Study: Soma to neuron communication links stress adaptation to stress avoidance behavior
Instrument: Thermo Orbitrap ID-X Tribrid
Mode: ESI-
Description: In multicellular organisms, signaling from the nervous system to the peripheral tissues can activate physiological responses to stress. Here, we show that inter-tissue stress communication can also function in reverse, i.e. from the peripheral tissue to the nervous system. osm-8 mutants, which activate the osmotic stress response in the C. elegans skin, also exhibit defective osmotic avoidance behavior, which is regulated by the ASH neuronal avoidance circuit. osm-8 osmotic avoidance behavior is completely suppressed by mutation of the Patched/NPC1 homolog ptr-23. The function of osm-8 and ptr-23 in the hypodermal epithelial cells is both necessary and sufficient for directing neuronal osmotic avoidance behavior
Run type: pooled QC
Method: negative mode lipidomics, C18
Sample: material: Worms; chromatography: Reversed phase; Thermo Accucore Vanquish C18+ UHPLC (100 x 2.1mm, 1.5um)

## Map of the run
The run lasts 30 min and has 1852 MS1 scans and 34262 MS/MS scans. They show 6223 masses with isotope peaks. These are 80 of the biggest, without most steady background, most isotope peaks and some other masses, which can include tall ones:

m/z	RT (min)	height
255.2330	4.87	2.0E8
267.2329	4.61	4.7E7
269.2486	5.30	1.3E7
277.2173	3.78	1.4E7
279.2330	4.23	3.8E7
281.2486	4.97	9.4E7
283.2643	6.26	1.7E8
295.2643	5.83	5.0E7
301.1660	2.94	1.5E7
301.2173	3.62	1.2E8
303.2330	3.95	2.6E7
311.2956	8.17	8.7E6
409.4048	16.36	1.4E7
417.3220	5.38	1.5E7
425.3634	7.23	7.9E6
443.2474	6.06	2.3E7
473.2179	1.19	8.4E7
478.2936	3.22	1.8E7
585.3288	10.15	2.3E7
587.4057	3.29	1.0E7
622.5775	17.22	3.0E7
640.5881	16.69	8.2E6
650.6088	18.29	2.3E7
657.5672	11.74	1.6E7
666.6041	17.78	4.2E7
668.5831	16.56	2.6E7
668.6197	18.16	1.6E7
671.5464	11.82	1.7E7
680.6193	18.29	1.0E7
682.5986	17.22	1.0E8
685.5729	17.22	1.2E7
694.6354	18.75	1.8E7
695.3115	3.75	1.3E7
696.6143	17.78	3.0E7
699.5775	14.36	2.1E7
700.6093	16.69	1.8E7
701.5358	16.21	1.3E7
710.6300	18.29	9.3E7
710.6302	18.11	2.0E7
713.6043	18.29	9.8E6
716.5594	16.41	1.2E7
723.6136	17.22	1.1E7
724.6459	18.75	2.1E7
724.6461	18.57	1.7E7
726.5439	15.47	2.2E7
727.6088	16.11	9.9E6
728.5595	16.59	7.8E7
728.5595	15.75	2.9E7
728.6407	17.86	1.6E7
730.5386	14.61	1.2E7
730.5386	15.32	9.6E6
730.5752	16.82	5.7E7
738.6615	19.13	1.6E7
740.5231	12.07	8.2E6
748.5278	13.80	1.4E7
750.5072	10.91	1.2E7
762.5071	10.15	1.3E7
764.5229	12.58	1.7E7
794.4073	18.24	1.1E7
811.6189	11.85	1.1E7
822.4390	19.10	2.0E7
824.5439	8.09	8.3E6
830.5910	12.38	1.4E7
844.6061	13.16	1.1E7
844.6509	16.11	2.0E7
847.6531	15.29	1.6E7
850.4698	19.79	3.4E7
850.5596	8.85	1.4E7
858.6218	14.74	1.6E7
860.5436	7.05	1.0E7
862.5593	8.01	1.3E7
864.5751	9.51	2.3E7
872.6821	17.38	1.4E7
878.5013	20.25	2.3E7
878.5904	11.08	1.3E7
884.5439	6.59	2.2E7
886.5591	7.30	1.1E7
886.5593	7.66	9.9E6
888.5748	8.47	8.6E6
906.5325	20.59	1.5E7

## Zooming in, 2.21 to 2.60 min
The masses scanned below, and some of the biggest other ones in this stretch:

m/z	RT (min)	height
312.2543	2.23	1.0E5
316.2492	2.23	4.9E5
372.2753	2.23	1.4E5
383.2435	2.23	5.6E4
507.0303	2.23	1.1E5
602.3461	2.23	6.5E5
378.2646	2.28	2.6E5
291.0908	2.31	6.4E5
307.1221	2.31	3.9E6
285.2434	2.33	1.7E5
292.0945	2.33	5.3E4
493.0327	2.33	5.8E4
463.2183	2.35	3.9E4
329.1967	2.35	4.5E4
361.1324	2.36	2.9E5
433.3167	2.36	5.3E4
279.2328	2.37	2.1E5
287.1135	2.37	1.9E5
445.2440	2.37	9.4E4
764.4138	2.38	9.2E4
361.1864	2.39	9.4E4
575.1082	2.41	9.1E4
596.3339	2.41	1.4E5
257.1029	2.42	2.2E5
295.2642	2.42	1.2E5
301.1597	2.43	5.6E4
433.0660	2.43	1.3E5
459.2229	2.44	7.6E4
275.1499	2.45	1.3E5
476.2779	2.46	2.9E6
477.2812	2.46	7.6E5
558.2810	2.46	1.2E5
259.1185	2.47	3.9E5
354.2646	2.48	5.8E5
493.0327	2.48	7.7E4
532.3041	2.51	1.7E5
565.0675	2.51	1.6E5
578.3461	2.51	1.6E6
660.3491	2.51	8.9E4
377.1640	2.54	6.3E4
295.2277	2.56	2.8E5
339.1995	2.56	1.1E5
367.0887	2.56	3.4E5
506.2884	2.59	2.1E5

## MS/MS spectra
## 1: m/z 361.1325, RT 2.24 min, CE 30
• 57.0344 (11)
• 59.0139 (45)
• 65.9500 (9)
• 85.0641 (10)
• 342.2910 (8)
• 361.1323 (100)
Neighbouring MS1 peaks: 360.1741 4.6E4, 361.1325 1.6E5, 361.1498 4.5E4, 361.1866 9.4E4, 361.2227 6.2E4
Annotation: Ranked ion formulas (unconfirmed): C16H25O7S- 0.19. The spectrum may be mixed.

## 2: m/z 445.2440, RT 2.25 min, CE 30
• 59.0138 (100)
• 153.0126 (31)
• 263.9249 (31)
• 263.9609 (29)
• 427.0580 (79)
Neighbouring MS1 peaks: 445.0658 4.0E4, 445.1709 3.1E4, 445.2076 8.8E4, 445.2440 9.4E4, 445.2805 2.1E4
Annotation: Ion formula probably C22H37O9-. This scan alone may not settle the call. Much of the strong signal is not assigned to this ion. The spectrum may be mixed.

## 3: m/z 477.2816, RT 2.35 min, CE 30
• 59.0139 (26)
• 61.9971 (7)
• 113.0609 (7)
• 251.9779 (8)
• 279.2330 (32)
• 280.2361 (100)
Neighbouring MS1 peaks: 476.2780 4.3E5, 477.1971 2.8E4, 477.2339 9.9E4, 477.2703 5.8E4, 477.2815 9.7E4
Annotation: Ion formula C23H43NO7P-; adduct and structure open. What was isolated is the M+1 isotope of that ion. The spectrum may be mixed.

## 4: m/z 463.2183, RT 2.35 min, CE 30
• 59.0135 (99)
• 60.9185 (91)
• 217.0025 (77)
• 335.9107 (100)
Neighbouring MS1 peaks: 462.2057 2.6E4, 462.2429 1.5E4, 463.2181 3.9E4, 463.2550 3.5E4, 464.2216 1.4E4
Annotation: Ion formula C21H35O11-; adduct and structure open. Another ion of the same compound would help confirm this. Much of the strong signal is not assigned to this ion. The spectrum may be mixed.

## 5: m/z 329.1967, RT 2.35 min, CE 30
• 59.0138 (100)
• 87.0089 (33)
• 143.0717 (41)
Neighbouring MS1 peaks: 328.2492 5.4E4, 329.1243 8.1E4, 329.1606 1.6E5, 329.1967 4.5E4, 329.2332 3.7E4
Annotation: Ion formula probably C17H29O6-. Confidence 0.62. The spectrum may be mixed.
Assigned peaks: m/z 59.0138 C2H3O2-; m/z 87.0089 C3H3O3-; m/z 143.0717 C7H11O3-

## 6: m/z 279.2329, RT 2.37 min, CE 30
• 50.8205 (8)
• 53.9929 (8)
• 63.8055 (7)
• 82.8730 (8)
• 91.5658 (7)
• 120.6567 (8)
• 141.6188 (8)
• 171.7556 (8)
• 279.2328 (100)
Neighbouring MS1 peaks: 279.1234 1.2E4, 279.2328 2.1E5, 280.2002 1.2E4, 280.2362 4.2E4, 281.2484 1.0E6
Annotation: Ion formula probably C18H31O2-. Another ion of the same compound would help confirm this.

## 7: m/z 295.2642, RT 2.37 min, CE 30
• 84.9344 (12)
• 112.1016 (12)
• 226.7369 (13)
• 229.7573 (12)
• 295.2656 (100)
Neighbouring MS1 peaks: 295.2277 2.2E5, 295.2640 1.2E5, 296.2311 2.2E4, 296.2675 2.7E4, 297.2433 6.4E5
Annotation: Ion formula C19H35O2-; adduct and structure open. This scan alone may not settle the call. The spectrum may be mixed.

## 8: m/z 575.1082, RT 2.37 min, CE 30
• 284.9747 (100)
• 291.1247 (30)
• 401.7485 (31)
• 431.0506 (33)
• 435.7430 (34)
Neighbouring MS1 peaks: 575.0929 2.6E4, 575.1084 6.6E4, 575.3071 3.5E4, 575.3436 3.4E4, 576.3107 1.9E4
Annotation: Likely inorganic or metal-containing ion. Confidence 0.65. The spectrum may be mixed.

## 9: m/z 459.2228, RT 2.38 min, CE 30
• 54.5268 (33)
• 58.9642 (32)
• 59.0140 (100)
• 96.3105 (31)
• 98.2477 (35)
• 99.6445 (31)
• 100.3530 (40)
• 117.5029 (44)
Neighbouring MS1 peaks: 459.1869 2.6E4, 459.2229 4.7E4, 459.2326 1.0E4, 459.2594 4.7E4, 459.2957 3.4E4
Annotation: Ion formula probably C22H35O10-. Another ion of the same compound would help confirm this. Much of the strong signal is not assigned to this ion. The spectrum may be mixed.

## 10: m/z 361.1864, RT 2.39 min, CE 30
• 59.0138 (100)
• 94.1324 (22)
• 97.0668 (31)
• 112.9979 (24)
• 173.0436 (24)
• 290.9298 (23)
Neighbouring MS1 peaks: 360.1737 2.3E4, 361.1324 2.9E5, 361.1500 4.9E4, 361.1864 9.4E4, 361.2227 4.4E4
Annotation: Ion formula probably C17H29O8-. Confidence 0.65. The spectrum may be mixed.
Assigned peaks: m/z 59.0138 C2H3O2-; m/z 97.0668 C6H9O-

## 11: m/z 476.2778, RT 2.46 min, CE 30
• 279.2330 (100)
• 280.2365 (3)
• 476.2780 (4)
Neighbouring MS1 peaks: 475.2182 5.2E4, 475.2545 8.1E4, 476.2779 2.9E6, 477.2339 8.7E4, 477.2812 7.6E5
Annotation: [M-H]- of LPE 18:2, C23H44NO7P (rule-based lipid annotation).
Assigned peaks: m/z 279.2330 C18H31O2-; m/z 476.2780 C23H43NO7P- (precursor)

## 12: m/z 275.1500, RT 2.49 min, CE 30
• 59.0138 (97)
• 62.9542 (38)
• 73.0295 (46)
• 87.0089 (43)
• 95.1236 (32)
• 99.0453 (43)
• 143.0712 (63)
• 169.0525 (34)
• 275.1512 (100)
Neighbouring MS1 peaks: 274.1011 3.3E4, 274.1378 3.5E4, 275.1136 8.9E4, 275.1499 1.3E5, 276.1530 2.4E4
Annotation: Ion formula C13H23O6-; adduct and structure open. Confidence 0.99.
Assigned peaks: m/z 59.0138 C2H3O2-; m/z 73.0295 C3H5O2-; m/z 87.0089 C3H3O3-; m/z 99.0453 C5H7O2-; m/z 143.0712 C7H11O3-; m/z 275.1512 C13H23O6- (precursor)

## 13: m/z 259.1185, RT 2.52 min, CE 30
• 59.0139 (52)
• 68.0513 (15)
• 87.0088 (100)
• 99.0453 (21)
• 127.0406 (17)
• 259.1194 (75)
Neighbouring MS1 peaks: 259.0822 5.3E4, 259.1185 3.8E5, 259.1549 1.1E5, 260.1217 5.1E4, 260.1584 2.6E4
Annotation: C12H19O6-; most likely C12H20O6 as [M-H]-. No structure assigned. Confidence 0.71.
Assigned peaks: m/z 59.0139 C2H3O2-; m/z 87.0088 C3H3O3-; m/z 99.0453 C5H7O2-; m/z 127.0406 C6H7O3-; m/z 259.1194 C12H19O6- (precursor)
Possible structures for C12H20O6 [M-H]- (probability): 8-[(2S,4S)-2,4-dihydroxy-3-oxooxolan-2-yl]octanoic acid, O=C(O)CCCCCCCC1(O)OCC(O)C1=O: 0.09; CC(C)C(O)C(O)C(O)C(=O)C1(O)C(=O)C1(C)C: 0.05; something else: 0.86

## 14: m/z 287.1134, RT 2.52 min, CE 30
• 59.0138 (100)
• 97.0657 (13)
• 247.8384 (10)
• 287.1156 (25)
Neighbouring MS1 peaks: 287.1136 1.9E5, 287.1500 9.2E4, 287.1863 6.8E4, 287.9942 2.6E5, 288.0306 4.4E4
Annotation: Ion formula C13H19O7-; adduct and structure open. Confidence 0.97.
Assigned peaks: m/z 59.0138 C2H3O2-; m/z 97.0657 C6H9O-; m/z 287.1156 C13H19O7- (precursor)

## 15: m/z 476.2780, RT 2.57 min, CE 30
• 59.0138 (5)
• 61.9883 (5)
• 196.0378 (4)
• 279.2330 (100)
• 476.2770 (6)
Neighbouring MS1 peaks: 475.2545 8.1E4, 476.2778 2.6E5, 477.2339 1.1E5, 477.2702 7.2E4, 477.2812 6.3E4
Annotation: Lipid: LPE 18:2 (C23H44NO7P, [M-H]-). Double-bond position and branching are not determined.
Assigned peaks: m/z 59.0138 C2H3O2-; m/z 279.2330 C18H31O2-; m/z 476.2770 C23H43NO7P- (precursor)

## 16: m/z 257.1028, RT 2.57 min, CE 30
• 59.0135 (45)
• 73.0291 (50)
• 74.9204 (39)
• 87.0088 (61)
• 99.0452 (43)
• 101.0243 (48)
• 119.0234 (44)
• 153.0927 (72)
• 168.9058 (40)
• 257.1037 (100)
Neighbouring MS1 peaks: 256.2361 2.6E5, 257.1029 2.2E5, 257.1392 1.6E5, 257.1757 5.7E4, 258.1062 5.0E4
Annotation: Ion formula C12H17O6-; adduct and structure open. Confidence 0.94.
Assigned peaks: m/z 59.0135 C2H3O2-; m/z 73.0291 C3H5O2-; m/z 87.0088 C3H3O3-; m/z 99.0452 C5H7O2-; m/z 101.0243 C4H5O3-; m/z 153.0927 C9H13O2-; m/z 257.1037 C12H17O6- (precursor)

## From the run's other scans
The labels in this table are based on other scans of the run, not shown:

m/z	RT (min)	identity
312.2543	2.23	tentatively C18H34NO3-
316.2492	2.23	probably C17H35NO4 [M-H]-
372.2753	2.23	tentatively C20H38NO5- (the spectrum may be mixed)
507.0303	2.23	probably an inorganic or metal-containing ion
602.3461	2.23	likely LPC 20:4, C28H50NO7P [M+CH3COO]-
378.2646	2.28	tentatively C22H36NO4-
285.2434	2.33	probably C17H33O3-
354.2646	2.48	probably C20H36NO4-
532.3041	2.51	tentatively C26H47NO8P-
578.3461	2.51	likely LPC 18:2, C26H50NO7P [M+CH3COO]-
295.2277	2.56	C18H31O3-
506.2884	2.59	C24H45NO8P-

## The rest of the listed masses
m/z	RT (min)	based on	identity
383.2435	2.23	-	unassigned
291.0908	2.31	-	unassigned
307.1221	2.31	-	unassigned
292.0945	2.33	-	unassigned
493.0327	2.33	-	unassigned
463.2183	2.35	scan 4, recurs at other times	probably C21H35O11- (the spectrum may be mixed) (perhaps background, or a peak's tail)
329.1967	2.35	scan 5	tentatively C17H29O6- (the spectrum may be mixed)
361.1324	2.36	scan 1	unassigned
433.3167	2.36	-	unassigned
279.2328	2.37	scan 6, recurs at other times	tentatively C18H31O2- (perhaps background, or a peak's tail)
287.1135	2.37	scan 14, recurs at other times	C13H19O7- (perhaps background, or a peak's tail)
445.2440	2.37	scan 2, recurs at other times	tentatively C22H37O9- (the spectrum may be mixed) (perhaps background, or a peak's tail)
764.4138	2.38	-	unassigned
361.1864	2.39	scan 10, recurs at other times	tentatively C17H29O8- (the spectrum may be mixed) (perhaps background, or a peak's tail)
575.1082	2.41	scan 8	probably an inorganic or metal-containing ion
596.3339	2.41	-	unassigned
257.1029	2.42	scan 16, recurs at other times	C12H17O6- (perhaps background, or a peak's tail)
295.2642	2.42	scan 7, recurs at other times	probably C19H35O2- (the spectrum may be mixed) (perhaps background, or a peak's tail)
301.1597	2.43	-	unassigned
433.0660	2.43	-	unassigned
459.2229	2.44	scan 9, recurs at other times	tentatively C22H35O10- (the spectrum may be mixed) (perhaps background, or a peak's tail)
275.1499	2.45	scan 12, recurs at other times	C13H23O6- (perhaps background, or a peak's tail)
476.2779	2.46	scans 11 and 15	LPE 18:2, C23H44NO7P [M-H]-
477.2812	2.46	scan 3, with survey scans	probably an isotope peak of 476.2779
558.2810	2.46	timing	probably [M-H+CH3COONa]- of the molecule that gives 476.2779 (LPE 18:2)
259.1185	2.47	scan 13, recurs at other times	probably C12H20O6 [M-H]- (perhaps background, or a peak's tail)
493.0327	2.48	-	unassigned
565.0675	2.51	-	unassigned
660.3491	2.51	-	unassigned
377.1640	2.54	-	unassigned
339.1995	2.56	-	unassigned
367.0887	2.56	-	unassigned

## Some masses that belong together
- At 2.46 min, 2 masses probably come from one molecule, LPE 18:2 (C23H44NO7P): 476.2779 [M-H]- and 558.2810 [M-H+CH3COONa]-.